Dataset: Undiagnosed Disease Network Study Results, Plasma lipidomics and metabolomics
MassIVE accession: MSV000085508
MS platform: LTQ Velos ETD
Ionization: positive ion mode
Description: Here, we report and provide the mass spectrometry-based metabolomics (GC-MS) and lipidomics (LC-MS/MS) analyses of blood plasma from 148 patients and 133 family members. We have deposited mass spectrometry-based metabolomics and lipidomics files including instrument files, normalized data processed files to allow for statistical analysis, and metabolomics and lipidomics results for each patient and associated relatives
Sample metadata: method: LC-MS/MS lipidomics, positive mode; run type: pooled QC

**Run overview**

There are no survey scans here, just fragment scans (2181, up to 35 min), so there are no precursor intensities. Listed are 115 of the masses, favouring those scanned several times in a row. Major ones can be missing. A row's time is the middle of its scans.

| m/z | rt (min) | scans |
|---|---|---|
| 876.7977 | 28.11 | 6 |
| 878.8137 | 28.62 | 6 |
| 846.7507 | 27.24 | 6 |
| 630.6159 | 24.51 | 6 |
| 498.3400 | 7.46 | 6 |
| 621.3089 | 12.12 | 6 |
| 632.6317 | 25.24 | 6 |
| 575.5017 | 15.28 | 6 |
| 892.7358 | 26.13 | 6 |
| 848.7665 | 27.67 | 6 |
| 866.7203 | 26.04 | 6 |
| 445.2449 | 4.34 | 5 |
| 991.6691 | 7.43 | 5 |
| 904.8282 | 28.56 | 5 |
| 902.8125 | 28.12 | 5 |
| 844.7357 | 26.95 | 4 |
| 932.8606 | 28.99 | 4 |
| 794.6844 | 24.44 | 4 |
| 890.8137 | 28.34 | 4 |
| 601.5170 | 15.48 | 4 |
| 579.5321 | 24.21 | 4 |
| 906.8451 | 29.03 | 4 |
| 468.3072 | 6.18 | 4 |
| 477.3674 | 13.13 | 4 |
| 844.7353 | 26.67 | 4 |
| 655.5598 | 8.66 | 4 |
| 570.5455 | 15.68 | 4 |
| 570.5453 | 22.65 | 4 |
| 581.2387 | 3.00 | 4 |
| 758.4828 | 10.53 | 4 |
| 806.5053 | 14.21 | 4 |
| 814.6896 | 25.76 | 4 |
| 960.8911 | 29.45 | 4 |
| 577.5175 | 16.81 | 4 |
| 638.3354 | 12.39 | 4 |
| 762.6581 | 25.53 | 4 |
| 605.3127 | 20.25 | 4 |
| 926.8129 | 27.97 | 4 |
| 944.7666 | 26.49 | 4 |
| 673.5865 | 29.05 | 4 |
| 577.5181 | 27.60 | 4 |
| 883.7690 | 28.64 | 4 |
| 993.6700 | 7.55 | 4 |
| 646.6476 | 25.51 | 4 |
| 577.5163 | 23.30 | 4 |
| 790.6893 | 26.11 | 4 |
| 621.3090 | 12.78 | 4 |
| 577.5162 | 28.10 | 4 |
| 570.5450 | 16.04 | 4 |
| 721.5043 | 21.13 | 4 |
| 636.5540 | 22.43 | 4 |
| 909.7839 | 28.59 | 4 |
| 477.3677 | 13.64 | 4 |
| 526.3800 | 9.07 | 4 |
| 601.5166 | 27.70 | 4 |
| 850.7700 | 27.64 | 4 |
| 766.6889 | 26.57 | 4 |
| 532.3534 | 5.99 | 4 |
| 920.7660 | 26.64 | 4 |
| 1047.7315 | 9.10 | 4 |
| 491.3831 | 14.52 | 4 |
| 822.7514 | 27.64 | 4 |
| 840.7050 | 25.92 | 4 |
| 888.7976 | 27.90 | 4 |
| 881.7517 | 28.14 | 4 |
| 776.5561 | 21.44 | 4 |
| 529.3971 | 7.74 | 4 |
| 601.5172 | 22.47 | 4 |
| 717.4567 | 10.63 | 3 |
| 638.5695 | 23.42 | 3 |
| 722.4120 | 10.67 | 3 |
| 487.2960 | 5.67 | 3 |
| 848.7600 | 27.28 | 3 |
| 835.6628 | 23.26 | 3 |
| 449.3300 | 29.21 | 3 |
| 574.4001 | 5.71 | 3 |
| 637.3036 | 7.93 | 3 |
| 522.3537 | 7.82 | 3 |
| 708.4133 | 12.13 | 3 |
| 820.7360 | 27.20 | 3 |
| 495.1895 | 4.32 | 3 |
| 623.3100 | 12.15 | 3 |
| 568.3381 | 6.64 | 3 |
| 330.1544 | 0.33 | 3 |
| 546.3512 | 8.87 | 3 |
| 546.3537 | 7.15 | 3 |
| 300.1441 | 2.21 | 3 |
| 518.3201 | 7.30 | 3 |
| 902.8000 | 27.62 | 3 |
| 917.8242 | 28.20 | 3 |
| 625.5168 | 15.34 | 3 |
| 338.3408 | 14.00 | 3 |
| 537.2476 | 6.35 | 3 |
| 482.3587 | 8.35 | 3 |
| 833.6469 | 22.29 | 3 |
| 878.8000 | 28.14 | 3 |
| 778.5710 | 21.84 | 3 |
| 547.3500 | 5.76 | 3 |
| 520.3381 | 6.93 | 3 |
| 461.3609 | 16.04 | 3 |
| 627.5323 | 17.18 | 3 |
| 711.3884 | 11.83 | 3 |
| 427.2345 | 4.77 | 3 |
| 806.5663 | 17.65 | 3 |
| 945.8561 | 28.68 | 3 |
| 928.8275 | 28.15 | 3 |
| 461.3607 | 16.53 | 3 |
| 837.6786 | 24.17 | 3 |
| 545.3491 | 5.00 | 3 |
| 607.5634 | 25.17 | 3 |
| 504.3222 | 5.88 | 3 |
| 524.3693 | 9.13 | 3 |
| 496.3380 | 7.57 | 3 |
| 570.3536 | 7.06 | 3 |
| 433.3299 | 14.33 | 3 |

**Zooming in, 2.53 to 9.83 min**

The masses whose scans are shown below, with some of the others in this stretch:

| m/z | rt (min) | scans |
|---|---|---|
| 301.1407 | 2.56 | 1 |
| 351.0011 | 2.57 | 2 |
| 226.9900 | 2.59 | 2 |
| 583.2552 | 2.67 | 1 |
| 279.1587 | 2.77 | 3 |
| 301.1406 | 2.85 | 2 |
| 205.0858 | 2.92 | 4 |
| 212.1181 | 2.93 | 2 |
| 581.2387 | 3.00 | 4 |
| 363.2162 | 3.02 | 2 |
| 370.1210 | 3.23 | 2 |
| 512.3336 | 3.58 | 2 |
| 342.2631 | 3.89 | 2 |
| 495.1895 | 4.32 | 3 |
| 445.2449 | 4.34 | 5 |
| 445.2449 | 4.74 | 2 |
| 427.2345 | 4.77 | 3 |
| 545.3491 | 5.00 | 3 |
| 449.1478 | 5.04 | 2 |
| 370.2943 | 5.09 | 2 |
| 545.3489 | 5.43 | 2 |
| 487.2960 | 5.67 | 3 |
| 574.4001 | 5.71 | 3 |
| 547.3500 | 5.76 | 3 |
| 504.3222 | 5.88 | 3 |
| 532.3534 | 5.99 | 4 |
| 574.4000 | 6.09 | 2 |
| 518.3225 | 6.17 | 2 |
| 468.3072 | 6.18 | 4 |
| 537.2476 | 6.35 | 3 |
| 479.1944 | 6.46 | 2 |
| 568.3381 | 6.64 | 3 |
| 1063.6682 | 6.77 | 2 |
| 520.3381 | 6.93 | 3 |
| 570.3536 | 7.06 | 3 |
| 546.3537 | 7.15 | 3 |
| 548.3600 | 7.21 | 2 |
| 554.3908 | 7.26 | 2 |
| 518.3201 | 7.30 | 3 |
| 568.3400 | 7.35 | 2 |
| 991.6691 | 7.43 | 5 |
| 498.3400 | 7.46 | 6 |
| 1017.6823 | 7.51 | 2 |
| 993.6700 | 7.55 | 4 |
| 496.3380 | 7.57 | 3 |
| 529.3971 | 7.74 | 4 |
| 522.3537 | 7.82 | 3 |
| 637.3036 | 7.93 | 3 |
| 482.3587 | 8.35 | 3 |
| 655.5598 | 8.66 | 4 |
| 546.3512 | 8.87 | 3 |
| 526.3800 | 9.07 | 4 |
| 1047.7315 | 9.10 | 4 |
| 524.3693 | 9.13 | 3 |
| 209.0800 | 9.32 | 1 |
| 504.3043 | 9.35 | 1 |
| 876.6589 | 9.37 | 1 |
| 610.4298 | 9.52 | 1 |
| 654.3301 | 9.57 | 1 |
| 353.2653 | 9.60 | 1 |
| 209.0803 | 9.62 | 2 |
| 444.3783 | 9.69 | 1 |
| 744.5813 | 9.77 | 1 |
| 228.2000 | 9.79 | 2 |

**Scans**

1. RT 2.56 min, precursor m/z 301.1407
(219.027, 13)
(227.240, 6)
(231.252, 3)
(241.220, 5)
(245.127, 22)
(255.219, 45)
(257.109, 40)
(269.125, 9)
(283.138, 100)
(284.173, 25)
Composition C16H22NaO4+; not identified further. This ion alone may not settle the call.

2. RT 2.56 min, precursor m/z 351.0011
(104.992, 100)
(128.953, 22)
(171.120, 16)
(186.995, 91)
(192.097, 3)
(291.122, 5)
Reads as salt cluster ion (C8H12O8Na5+). Confidence 0.97.

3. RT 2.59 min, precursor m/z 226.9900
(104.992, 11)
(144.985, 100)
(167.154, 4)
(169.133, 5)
Reads as inorganic or metal-containing ion. Confidence 0.80.

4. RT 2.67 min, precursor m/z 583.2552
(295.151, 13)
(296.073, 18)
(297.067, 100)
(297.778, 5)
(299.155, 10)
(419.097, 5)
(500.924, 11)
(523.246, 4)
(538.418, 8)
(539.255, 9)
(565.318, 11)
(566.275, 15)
Best ion formula, uncertain: C33H35N4O6+. This scan alone may not settle the call.

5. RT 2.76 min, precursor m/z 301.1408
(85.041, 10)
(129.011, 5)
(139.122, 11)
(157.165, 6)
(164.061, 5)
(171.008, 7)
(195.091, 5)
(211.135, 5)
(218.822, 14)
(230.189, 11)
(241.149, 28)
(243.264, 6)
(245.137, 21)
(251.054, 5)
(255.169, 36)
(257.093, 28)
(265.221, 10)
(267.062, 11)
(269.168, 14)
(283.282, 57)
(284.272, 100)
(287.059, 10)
Composition C16H22NaO4+; not identified further. This ion alone may not settle the call.

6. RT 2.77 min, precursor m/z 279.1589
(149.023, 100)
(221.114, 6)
C16H23O4+; most likely C16H22O4 as [M+H]+. No structure assigned. This scan alone may not settle the call. Confidence 0.78.
Structure candidates for C16H22O4 [M+H]+, most likely first: Dibutyl phthalate, CCCCOC(=O)c1ccccc1C(=O)OCCCC (16%); Butyl isobutyl phthalate, CCCCOC(=O)c1ccccc1C(=O)OCC(C)C (7%); Octyl hydrogen phthalate, CCCCCCCCOC(=O)c1ccccc1C(=O)O (3%); Diisobutyl phthalate, CC(C)COC(=O)c1ccccc1C(=O)OCC(C)C (3%); something else (71%)
Annotated peaks: 149.023: C8H5O3+ (loss of C8H18O)

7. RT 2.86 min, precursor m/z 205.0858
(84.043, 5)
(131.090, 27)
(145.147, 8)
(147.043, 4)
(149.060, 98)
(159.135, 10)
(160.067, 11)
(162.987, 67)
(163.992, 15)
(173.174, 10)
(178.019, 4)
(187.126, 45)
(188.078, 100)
Best ion formula, uncertain: C12H13O3+. This scan alone may not settle the call. Some main peaks are unassigned, so the spectrum may be mixed.

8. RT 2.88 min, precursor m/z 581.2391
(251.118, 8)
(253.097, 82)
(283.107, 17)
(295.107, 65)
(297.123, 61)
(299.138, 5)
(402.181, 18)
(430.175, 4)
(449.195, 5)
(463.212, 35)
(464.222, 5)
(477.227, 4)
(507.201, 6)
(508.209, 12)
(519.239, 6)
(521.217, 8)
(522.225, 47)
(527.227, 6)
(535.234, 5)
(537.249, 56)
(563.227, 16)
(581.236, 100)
C33H33N4O6+; most likely C33H32N4O6 as [M+H]+. No structure assigned. Confidence 0.75.
Annotated peaks: 251.118: C16H15N2O+; 253.097: C15H13N2O2+; 283.107: C16H15N2O3+; 295.107: C17H15N2O3+; 297.123: C17H17N2O3+; 299.138: C17H19N2O3+; 402.181: C24H24N3O3+ (loss of C9H9NO3); 430.175: C25H24N3O4+ (loss of C8H9NO2); 464.222: C31H30NO3+ (loss of C2H3N3O3); 507.201: C30H27N4O4+ (loss of C3H6O2); 519.239: C32H31N4O3+ (loss of CH2O3); 521.217: C31H29N4O4+ (loss of C2H4O2); 527.227: C30H31N4O5+ (loss of C3H2O); 535.234: C32H31N4O4+ (loss of CH2O2); 537.249: C32H33N4O4+ (loss of CO2); 563.227: C33H31N4O5+ (loss of H2O); 581.236: C33H33N4O6+ (precursor)

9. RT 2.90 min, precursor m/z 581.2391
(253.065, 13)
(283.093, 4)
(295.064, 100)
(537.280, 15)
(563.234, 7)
Best ion formula, uncertain: C33H33N4O6+. This scan alone may not settle the call.

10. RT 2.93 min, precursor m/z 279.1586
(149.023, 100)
Tentatively Dibutyl phthalate, CCCCOC(=O)c1ccccc1C(=O)OCCCC or a related isomer (C16H22O4, [M+H]+). Confidence 0.52. Likely class: Benzene and substituted derivatives.
Annotated peaks: 149.023: C8H5O3+ (loss of C8H18O)

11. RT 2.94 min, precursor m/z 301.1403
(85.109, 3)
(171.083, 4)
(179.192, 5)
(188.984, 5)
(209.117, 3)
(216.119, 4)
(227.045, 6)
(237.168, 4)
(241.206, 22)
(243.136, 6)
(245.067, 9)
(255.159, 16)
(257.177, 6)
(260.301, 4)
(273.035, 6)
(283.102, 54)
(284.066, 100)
Best ion formula, uncertain: C16H22NaO4+. This scan alone may not settle the call.

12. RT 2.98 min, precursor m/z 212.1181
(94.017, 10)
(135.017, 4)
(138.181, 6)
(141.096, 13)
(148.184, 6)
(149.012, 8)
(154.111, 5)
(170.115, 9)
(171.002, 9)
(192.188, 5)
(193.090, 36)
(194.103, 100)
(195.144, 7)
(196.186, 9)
Best ion formula, uncertain: C13H14N3+. This scan alone may not settle the call. Some main peaks are unassigned, so the spectrum may be mixed.

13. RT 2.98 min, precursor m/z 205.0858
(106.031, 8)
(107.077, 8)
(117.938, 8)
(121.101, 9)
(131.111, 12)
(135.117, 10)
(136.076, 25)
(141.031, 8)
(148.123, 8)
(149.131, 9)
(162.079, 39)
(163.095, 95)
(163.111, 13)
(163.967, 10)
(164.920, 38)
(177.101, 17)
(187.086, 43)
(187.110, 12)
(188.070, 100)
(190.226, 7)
Best ion formula, uncertain: C12H13O3+. This scan alone may not settle the call.

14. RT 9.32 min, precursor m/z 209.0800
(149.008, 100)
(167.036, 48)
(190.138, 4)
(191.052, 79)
Best ion formula, uncertain: C11H13O4+. This scan alone may not settle the call. Some main peaks are unassigned, so the spectrum may be mixed.

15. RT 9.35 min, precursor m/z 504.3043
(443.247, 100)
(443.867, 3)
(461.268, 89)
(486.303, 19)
Composition C23H48NNaO7P+; not identified further. This scan alone may not settle the call. Some main peaks are unassigned, so the spectrum may be mixed.

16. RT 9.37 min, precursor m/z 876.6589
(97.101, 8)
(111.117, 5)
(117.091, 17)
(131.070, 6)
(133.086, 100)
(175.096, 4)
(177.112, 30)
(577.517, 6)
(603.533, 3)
C44H94NO15+; most likely C44H90O15 as [M+NH4]+. No structure assigned. Confidence 0.84.
Structure candidates for C44H90O15 [M+NH4]+, most likely first: CCCCCCCCCCCCCCCCOCCOCCOCCOCCOCCOCCOCCOCCOCCOCCOCCOCCOCCOCCO (48%); something else (52%)
Annotated peaks: 97.101: C7H13+; 111.117: C8H15+; 117.091: C6H13O2+; 131.070: C6H11O3+; 133.086: C6H13O3+; 177.112: C8H17O4+

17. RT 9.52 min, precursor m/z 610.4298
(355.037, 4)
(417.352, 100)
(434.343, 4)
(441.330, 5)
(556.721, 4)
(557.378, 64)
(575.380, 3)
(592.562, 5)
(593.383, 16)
C34H60NO8+; most likely C34H56O8 as [M+NH4]+. No structure assigned. This scan alone may not settle the call. Confidence 0.85.
Structure candidates for C34H56O8 [M+NH4]+, most likely first: Cc1c(OC2OC(C(=O)O)C(O)C(O)C2O)cc2c(c1C)OC(C)(CCCC(C)CCCC(C)CCCC(C)C)CC2 (in silico) (11%); something else (89%)
Annotated peaks: 417.352: C31H45+

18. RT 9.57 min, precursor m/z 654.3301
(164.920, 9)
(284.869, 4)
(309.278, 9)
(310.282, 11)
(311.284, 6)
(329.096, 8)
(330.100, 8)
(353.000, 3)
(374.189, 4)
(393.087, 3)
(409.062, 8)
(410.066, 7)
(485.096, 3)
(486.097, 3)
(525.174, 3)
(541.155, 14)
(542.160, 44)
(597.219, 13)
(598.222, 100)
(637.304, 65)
Best ion formula, uncertain: C33H54NO8P2+. This spectrum alone may not be enough to confirm it. Some main peaks are unassigned, so the spectrum may be mixed.

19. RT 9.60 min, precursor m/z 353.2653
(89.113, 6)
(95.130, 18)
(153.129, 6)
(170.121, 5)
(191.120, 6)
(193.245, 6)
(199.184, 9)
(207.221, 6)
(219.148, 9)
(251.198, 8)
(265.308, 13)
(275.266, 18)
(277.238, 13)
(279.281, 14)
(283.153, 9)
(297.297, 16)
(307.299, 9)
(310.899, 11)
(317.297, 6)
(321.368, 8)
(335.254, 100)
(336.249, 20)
Losses from the precursor: H2O to 335.254. No confident formula. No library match.

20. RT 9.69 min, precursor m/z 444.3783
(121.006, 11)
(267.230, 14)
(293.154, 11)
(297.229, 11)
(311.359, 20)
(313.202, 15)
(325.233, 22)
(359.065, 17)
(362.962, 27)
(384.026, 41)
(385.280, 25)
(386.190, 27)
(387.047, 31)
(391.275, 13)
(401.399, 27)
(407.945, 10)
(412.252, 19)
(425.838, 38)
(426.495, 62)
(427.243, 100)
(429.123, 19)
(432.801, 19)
Best ion formula, uncertain: C24H50N3O4+. This scan alone may not settle the call. Some main peaks are unassigned, so the spectrum may be mixed.

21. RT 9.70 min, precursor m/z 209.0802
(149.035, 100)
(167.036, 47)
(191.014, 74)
Best ion formula, uncertain: C11H13O4+. This scan alone may not settle the call. Some main peaks are unassigned, so the spectrum may be mixed.

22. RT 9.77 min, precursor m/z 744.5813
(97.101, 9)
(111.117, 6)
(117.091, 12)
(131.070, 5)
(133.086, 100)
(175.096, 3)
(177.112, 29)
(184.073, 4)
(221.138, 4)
Tentatively CCCCCCCCCCCCCCCCOCCOCCOCCOCCOCCOCCOCCOCCOCCOCCOCCO or a related isomer (C38H78O12, [M+NH4]+). Confidence 0.62.
Annotated peaks: 97.101: C7H13+; 111.117: C8H15+; 117.091: C6H13O2+; 131.070: C6H11O3+; 133.086: C6H13O3+; 177.112: C8H17O4+

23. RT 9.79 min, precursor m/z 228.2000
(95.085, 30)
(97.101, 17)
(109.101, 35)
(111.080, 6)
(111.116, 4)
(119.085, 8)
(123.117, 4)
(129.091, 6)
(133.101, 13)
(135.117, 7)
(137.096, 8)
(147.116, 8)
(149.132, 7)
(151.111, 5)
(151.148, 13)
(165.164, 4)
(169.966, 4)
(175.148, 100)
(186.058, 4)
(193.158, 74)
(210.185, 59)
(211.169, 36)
No confident formula. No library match.

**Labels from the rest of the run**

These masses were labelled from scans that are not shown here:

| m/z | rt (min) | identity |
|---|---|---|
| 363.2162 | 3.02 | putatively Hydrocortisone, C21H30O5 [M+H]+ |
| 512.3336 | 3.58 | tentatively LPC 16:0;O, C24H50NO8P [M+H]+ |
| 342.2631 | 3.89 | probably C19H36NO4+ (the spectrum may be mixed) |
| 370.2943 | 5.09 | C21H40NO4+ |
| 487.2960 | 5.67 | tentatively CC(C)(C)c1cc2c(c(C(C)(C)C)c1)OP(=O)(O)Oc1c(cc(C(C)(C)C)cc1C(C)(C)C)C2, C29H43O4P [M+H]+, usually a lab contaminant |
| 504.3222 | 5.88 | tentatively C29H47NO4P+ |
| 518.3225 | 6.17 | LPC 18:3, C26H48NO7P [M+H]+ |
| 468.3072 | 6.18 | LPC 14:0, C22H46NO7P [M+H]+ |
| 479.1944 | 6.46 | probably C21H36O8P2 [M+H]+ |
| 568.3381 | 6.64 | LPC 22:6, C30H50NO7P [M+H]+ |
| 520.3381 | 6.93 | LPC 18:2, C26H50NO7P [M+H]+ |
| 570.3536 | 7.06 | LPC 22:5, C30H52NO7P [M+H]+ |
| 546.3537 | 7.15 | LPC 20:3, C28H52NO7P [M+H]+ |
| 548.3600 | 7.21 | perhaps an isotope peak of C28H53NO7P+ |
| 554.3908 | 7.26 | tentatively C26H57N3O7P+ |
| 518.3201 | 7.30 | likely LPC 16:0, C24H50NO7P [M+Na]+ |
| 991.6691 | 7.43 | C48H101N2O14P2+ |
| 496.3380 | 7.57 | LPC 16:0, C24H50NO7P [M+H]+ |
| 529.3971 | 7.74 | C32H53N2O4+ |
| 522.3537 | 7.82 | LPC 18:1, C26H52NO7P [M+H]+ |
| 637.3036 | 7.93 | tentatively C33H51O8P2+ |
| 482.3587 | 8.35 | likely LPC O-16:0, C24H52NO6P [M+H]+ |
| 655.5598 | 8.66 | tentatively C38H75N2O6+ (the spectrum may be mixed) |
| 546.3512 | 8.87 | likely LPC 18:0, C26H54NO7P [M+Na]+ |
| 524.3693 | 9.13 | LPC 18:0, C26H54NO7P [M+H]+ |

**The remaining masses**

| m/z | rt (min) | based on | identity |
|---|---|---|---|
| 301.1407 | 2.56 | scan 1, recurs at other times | probably C16H22NaO4+ (perhaps background, or a peak's tail) |
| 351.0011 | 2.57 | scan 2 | probably a salt cluster ion |
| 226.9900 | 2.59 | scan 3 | probably an inorganic or metal-containing ion |
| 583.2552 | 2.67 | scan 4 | tentatively C33H35N4O6+ |
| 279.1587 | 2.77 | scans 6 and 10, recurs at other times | tentatively Dibutyl phthalate or an isomer, C16H22O4 [M+H]+, usually a lab contaminant (perhaps background, or a peak's tail) |
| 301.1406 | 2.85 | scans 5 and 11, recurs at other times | probably C16H22NaO4+ (perhaps background, or a peak's tail) |
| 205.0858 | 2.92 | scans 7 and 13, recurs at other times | tentatively C12H13O3+ (the spectrum may be mixed) (perhaps background, or a peak's tail) |
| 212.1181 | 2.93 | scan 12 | tentatively C13H14N3+ (the spectrum may be mixed) |
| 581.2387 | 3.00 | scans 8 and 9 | probably C33H32N4O6 [M+H]+ |
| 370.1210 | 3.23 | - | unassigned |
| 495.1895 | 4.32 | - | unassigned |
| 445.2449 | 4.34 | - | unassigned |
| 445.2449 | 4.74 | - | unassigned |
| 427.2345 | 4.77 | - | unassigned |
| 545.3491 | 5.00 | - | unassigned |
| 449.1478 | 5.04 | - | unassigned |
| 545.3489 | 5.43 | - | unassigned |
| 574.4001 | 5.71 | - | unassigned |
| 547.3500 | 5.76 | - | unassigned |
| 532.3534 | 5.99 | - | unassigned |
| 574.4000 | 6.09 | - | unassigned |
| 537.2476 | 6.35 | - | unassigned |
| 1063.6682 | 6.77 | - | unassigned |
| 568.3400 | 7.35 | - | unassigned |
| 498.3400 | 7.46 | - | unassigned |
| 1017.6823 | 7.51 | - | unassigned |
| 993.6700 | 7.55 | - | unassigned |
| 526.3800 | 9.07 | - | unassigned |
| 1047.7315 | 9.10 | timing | probably [2M+H]+ of the molecule that gives 524.3693 (LPC 18:0) |
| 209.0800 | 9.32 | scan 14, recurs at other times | tentatively C11H13O4+ (the spectrum may be mixed) (perhaps background, or a peak's tail) |
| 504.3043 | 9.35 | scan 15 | probably C23H48NNaO7P+ (the spectrum may be mixed) |
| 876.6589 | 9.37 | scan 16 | probably C44H90O15 [M+NH4]+ |
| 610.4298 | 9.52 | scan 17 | probably C34H56O8 [M+NH4]+ |
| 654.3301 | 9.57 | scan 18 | tentatively C33H54NO8P2+ (the spectrum may be mixed) |
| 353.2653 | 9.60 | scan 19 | unassigned |
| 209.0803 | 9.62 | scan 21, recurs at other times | tentatively C11H13O4+ (the spectrum may be mixed) (perhaps background, or a peak's tail) |
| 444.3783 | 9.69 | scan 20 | tentatively C24H50N3O4+ (the spectrum may be mixed) |
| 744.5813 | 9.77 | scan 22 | tentatively CCCCCCCCCCCCCCCCOCCOCCOCCOCCOCCOCCOCCOCCOCCOCCOCCO or an isomer, C38H78O12 [M+NH4]+, usually a lab contaminant |
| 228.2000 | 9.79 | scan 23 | unassigned |

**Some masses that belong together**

- At 9.13 min, 2 masses probably come from one molecule, LPC 18:0 (C26H54NO7P): 524.3693 [M+H]+ and 1047.7315 [2M+H]+.